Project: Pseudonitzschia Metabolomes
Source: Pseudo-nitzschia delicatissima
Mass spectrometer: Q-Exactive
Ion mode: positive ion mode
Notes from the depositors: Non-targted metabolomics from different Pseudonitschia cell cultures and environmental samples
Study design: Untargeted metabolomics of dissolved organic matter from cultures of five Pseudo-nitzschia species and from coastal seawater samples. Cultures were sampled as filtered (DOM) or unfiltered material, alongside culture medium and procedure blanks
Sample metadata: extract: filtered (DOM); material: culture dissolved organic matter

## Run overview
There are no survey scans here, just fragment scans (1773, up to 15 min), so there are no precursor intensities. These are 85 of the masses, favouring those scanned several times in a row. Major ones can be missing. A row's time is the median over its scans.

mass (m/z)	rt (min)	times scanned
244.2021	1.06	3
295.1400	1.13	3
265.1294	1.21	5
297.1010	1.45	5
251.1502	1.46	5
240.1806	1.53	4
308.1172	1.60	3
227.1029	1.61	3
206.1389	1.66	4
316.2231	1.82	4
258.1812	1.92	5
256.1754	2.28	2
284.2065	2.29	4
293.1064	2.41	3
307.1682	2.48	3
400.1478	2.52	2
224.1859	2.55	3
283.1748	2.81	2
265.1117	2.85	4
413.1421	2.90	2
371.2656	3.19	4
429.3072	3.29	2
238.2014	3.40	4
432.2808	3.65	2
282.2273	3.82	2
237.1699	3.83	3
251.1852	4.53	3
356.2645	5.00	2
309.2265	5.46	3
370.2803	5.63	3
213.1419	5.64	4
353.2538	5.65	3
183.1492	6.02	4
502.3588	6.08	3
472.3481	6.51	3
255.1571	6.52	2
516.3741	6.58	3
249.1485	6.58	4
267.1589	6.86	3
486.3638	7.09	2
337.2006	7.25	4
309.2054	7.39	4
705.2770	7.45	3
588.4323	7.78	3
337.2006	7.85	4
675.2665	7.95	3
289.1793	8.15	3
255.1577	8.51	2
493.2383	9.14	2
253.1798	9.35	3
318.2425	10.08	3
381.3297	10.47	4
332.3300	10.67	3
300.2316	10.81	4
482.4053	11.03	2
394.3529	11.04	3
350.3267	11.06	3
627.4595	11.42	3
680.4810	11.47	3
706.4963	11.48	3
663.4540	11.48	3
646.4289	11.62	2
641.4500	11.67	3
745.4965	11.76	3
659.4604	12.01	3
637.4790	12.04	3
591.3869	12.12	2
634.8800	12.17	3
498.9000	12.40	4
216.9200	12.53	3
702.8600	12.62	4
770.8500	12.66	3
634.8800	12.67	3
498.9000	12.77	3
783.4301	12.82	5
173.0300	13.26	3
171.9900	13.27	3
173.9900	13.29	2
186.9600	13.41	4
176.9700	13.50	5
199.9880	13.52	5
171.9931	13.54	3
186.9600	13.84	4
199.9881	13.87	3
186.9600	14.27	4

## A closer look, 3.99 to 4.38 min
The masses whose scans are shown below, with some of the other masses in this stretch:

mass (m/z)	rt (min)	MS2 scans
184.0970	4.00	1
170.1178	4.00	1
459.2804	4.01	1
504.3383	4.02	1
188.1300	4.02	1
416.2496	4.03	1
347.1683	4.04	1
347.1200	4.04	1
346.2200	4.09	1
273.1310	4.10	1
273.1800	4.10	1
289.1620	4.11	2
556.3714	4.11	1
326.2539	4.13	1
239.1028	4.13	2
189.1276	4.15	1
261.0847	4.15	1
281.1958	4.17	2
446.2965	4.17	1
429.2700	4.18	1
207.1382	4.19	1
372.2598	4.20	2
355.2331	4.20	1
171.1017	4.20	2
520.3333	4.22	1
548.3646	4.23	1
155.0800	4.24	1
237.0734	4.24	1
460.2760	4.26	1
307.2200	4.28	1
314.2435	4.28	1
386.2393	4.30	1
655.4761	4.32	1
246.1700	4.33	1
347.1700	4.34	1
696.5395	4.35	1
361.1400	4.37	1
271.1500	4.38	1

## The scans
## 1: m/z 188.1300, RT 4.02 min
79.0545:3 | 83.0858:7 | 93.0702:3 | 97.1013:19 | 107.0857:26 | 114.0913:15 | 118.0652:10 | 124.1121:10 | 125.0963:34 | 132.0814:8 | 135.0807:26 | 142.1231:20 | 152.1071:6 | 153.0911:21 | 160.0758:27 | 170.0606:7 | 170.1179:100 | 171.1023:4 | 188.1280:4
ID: Ion C9H18NO3+, likely [M+H]+ of C9H17NO3; structure open.
Fragment ions:
- 83.0858: C6H11+
- 97.1013: C7H13+
- 107.0857: C8H11+
- 114.0913: C6H12NO+
- 118.0652: C8H8N+
- 124.1121: C8H14N+
- 125.0963: C8H13O+
- 135.0807: C9H11O+
- 142.1231: C8H16NO+
- 152.1071: C9H14NO+
- 153.0911: C9H13O2+
- 170.1179: C9H16NO2+
- 188.1280: C9H18NO3+ (precursor)
Possible structures for C9H17NO3 [M+H]+ (probability):
- 8-amino-7-oxononanoic acid, CC(N)C(=O)CCCCCC(=O)O 0.06
- 9-amino-9-oxononanoic acid, NC(=O)CCCCCCCC(=O)O 0.06
- other 0.88

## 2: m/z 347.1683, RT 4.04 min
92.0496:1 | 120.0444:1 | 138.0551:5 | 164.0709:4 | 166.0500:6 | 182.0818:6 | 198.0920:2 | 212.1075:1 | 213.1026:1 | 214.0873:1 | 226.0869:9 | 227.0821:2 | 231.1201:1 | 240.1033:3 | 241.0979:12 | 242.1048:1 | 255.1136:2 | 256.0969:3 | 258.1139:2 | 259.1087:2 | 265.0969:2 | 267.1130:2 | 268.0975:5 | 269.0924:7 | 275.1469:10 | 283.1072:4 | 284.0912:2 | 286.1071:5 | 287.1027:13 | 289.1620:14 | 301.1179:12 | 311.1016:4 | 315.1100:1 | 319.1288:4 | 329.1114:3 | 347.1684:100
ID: The ion is C14H28NaO8+. Another ion of the same compound would help confirm this.

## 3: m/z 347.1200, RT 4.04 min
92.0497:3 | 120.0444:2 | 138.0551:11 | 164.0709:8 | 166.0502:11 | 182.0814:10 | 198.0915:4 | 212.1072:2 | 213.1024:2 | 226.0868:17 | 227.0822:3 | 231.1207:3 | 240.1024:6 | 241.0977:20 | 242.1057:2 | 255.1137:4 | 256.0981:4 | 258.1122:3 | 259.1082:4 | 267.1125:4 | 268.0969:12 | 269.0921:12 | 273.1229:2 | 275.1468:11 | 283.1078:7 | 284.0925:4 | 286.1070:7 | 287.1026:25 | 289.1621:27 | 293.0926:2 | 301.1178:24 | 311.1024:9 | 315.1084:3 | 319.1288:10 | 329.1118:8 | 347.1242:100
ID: Likely calcium adduct ion: CaC17H24N2OCl+.

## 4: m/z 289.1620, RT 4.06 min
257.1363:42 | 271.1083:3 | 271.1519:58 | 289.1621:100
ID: Tentatively 2,5,8,11,14,17-Hexaoxaoctadecane, COCCOCCOCCOCCOCCOC or a related isomer (C12H26O6, [M+Na]+). Another ion of the same compound would help confirm this.
Fragment ions:
- 257.1363: C11H22NaO5+
- 271.1519: C12H24NaO5+
- 289.1621: C12H26NaO6+ (precursor)

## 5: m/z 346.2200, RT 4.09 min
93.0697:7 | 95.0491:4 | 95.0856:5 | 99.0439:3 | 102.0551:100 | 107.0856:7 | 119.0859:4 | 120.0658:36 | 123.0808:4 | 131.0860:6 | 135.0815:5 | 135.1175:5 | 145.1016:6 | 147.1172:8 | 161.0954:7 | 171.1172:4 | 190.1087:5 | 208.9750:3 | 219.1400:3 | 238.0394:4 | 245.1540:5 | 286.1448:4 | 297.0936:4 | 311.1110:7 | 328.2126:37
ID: By mass alone: 147.1172 C11H15+, 145.1016 C11H13+, 131.0860 C10H11+, 120.0658 C4H10NO3+, 107.0856 C8H11+, 102.0551 C4H8NO2+, 93.0697 C7H9+.

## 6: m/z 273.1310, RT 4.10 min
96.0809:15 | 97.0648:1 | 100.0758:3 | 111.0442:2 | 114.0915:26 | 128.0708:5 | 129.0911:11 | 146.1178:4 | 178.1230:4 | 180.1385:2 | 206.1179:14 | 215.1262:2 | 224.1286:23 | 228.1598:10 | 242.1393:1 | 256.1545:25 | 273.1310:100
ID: Ion formula probably C11H22NaO6+. A better scan would help confirm this. Some main peaks are unassigned, so the spectrum may be mixed.

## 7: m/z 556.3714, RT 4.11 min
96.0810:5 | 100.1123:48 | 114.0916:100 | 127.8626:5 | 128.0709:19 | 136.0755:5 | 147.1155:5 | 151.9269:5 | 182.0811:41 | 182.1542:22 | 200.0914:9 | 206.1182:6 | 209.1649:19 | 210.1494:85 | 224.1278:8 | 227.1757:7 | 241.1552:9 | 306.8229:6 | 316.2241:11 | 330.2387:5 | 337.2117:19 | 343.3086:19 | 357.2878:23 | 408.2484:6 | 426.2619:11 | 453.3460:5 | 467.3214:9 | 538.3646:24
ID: By mass alone: 128.0709 C6H10NO2+, 114.0916 C6H12NO+, 100.1123 C6H14N+.

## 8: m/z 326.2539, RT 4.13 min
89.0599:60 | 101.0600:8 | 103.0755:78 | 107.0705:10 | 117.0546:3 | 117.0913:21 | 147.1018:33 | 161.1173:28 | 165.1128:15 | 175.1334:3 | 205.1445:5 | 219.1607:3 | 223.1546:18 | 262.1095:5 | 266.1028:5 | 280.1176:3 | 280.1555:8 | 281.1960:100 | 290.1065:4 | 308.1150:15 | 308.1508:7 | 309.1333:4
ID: Ion formula probably C15H36NO6+.
Fragment ions:
- 89.0599: C4H9O2+
- 101.0600: C5H9O2+
- 103.0755: C5H11O2+
- 107.0705: C4H11O3+
- 117.0913: C6H13O2+
- 147.1018: C7H15O3+
- 161.1173: C8H17O3+
- 165.1128: C7H17O4+
- 223.1546: C10H23O5+
- 281.1960: C13H29O6+

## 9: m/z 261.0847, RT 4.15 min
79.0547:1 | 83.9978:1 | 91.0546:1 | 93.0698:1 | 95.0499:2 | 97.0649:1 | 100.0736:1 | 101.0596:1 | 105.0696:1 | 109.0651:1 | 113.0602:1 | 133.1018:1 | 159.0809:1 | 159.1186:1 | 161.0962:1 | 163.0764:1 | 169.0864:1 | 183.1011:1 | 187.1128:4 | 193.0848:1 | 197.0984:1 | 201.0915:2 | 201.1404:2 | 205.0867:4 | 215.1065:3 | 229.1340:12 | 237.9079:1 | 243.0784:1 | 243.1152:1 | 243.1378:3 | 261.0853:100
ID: The ion is C11H14N2NaO4+. Another ion of the same compound would help confirm this.

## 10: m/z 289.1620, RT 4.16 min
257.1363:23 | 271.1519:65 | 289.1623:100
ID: Tentatively 2,5,8,11,14,17-Hexaoxaoctadecane, COCCOCCOCCOCCOCCOC or a related isomer (C12H26O6, [M+Na]+). Another ion of the same compound would help confirm this.
Fragment ions:
- 257.1363: C11H22NaO5+
- 271.1519: C12H24NaO5+
- 289.1623: C12H26NaO6+ (precursor)

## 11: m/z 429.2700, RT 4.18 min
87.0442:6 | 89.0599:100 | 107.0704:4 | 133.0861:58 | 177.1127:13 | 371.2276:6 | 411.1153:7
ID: Ion C19H41O10+, likely [M+H]+ of C19H40O10; structure open. Class: Organooxygen compounds.
Fragment ions:
- 87.0442: C4H7O2+
- 89.0599: C4H9O2+
- 133.0861: C6H13O3+
- 177.1127: C8H17O4+
- 371.2276: C16H35O9+
Possible structures for C19H40O10 [M+H]+ (probability):
- CC(O)COCCOCCOCCOCCOCCOCCOCCOCCO 0.13
- CC(CO)OCCOCCOCCOCCOCCOCCOCCOCCO (in silico) 0.06
- OCCCOCCOCCOCCOCCOCCOCCOCCOCCO (in silico) 0.04
- nonaethylene glycol monomethyl ether, COCCOCCOCCOCCOCCOCCOCCOCCOCCO 0.04
- other 0.73

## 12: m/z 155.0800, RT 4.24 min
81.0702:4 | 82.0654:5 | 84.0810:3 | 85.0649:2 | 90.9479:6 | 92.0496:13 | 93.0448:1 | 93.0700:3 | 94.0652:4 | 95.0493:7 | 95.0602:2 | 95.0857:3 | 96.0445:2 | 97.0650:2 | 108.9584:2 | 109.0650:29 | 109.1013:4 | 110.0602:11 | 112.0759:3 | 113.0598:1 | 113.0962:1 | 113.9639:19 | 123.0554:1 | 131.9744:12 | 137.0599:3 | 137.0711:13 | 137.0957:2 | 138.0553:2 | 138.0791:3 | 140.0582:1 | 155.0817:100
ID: Ion C7H11N2O2+, likely [M+H]+ of C7H10N2O2; structure open.

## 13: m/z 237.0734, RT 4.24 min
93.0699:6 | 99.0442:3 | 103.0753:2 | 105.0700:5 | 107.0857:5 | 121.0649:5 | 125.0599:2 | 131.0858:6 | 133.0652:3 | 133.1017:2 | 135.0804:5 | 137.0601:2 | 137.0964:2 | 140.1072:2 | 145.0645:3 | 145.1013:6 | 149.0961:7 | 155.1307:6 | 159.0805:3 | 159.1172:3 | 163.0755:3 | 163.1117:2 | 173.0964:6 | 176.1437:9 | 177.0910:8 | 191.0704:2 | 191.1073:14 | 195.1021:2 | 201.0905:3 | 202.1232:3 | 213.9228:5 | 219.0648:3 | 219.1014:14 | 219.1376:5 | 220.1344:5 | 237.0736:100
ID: The ion is C10H14NaO5+. Another ion of the same compound would help confirm this.

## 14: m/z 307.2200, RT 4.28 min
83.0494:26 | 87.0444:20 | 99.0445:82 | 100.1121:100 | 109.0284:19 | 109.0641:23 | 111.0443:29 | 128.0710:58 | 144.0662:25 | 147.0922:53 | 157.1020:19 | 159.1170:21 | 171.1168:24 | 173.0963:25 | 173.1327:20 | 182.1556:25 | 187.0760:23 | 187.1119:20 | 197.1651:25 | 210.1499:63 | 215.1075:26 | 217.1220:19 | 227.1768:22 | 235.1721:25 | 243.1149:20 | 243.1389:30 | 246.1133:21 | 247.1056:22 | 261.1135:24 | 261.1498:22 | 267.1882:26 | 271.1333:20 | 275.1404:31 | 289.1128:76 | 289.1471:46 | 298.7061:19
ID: By mass alone: 173.1327 C13H17+, 159.1170 C12H15+, 147.0922 C9H11N2+, 100.1121 C6H14N+, 99.0445 C5H7O2+, 87.0444 C4H7O2+, 83.0494 C5H7O+.

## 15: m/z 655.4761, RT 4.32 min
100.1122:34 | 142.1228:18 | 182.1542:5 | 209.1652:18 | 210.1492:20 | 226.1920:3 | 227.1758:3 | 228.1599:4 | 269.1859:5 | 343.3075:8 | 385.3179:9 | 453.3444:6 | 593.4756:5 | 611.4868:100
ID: Mass differences fit CO2 to 611.4868. By mass alone: 142.1228 C8H16NO+, 100.1122 C6H14N+.

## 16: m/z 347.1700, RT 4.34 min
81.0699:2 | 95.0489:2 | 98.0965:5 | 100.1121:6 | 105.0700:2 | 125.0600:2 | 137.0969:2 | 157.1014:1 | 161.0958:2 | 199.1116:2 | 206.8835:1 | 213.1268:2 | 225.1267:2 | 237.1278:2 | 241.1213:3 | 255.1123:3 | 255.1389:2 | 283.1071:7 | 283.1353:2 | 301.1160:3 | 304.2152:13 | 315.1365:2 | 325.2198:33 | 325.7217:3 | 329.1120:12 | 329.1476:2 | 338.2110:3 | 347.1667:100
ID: By mass alone: 105.0700 C8H9+, 100.1121 C6H14N+, 98.0965 C6H12N+, 95.0489 C6H7O+.

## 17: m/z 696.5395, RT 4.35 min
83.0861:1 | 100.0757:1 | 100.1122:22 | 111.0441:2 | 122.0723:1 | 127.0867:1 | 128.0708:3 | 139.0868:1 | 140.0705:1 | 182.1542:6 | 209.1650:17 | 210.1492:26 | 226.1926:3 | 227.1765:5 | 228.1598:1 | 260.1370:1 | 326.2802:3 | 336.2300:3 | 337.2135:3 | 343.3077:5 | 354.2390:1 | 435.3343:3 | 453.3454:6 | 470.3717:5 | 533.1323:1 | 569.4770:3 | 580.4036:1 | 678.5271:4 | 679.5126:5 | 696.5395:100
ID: Ion formula probably C36H70N7O6+.
Fragment ions:
- 100.0757: C5H10NO+
- 100.1122: C6H14N+
- 111.0441: C6H7O2+
- 127.0867: C6H11N2O+
- 128.0708: C6H10NO2+
- 139.0868: C7H11N2O+
- 182.1542: C11H20NO+
- 209.1650: C12H21N2O+
- 210.1492: C12H20NO2+
- 227.1765: C12H23N2O2+
- 228.1598: C12H22NO3+
- 326.2802: C18H36N3O2+
- 343.3077: C18H39N4O2+
- 435.3343: C24H43N4O3+
- 678.5271: C36H68N7O5+
- 679.5126: C36H67N6O6+
- 696.5395: C36H70N7O6+ (precursor)

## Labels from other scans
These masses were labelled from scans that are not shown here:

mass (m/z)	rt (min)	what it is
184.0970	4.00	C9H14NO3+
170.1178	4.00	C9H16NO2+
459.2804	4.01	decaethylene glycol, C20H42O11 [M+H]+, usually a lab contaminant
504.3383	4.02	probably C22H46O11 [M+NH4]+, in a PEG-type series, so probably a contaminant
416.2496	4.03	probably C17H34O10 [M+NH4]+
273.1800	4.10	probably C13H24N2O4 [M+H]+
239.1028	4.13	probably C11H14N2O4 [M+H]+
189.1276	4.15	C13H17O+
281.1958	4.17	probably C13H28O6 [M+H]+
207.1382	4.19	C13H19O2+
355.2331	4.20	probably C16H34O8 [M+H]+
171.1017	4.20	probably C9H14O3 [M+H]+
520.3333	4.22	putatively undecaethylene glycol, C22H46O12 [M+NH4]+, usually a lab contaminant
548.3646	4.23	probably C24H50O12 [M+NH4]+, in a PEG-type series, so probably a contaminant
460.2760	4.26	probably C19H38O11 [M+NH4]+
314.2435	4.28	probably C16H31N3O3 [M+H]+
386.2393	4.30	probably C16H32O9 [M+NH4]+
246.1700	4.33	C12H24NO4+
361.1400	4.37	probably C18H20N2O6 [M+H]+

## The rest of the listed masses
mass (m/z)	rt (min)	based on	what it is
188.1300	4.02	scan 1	probably C9H17NO3 [M+H]+
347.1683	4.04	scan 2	probably C14H28NaO8+
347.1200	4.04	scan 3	probably a calcium adduct ion
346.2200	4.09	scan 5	unlabelled
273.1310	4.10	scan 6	tentatively C11H22NaO6+ (the spectrum may be mixed)
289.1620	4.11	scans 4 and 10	tentatively 2,5,8,11,14,17-Hexaoxaoctadecane or an isomer, C12H26O6 [M+Na]+, usually a lab contaminant
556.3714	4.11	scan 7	unlabelled
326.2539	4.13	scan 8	tentatively C15H36NO6+
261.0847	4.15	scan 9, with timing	probably [M+Na]+ of the molecule that gives 239.1028 (C11H14N2O4)
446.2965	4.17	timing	probably [M+NH4]+ of the molecule that gives 429.2700 (C19H40O10)
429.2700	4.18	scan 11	probably C19H40O10 [M+H]+
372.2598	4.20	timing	probably [M+NH4]+ of the molecule that gives 355.2331 (C16H34O8)
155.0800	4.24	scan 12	probably C7H10N2O2 [M+H]+
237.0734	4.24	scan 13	probably C10H14NaO5+
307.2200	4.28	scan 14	unlabelled
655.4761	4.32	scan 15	unlabelled
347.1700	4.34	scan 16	unlabelled
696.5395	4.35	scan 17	tentatively C36H70N7O6+
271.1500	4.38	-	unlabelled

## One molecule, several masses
- At 4.13 min, 2 masses probably come from one molecule, C11H14N2O4: 239.1028 [M+H]+ and 261.0847 [M+Na]+.
- At 4.18 min, 2 masses probably come from one molecule, C19H40O10: 429.2700 [M+H]+ and 446.2965 [M+NH4]+.
- At 4.20 min, 2 masses probably come from one molecule, C16H34O8: 355.2331 [M+H]+ and 372.2598 [M+NH4]+.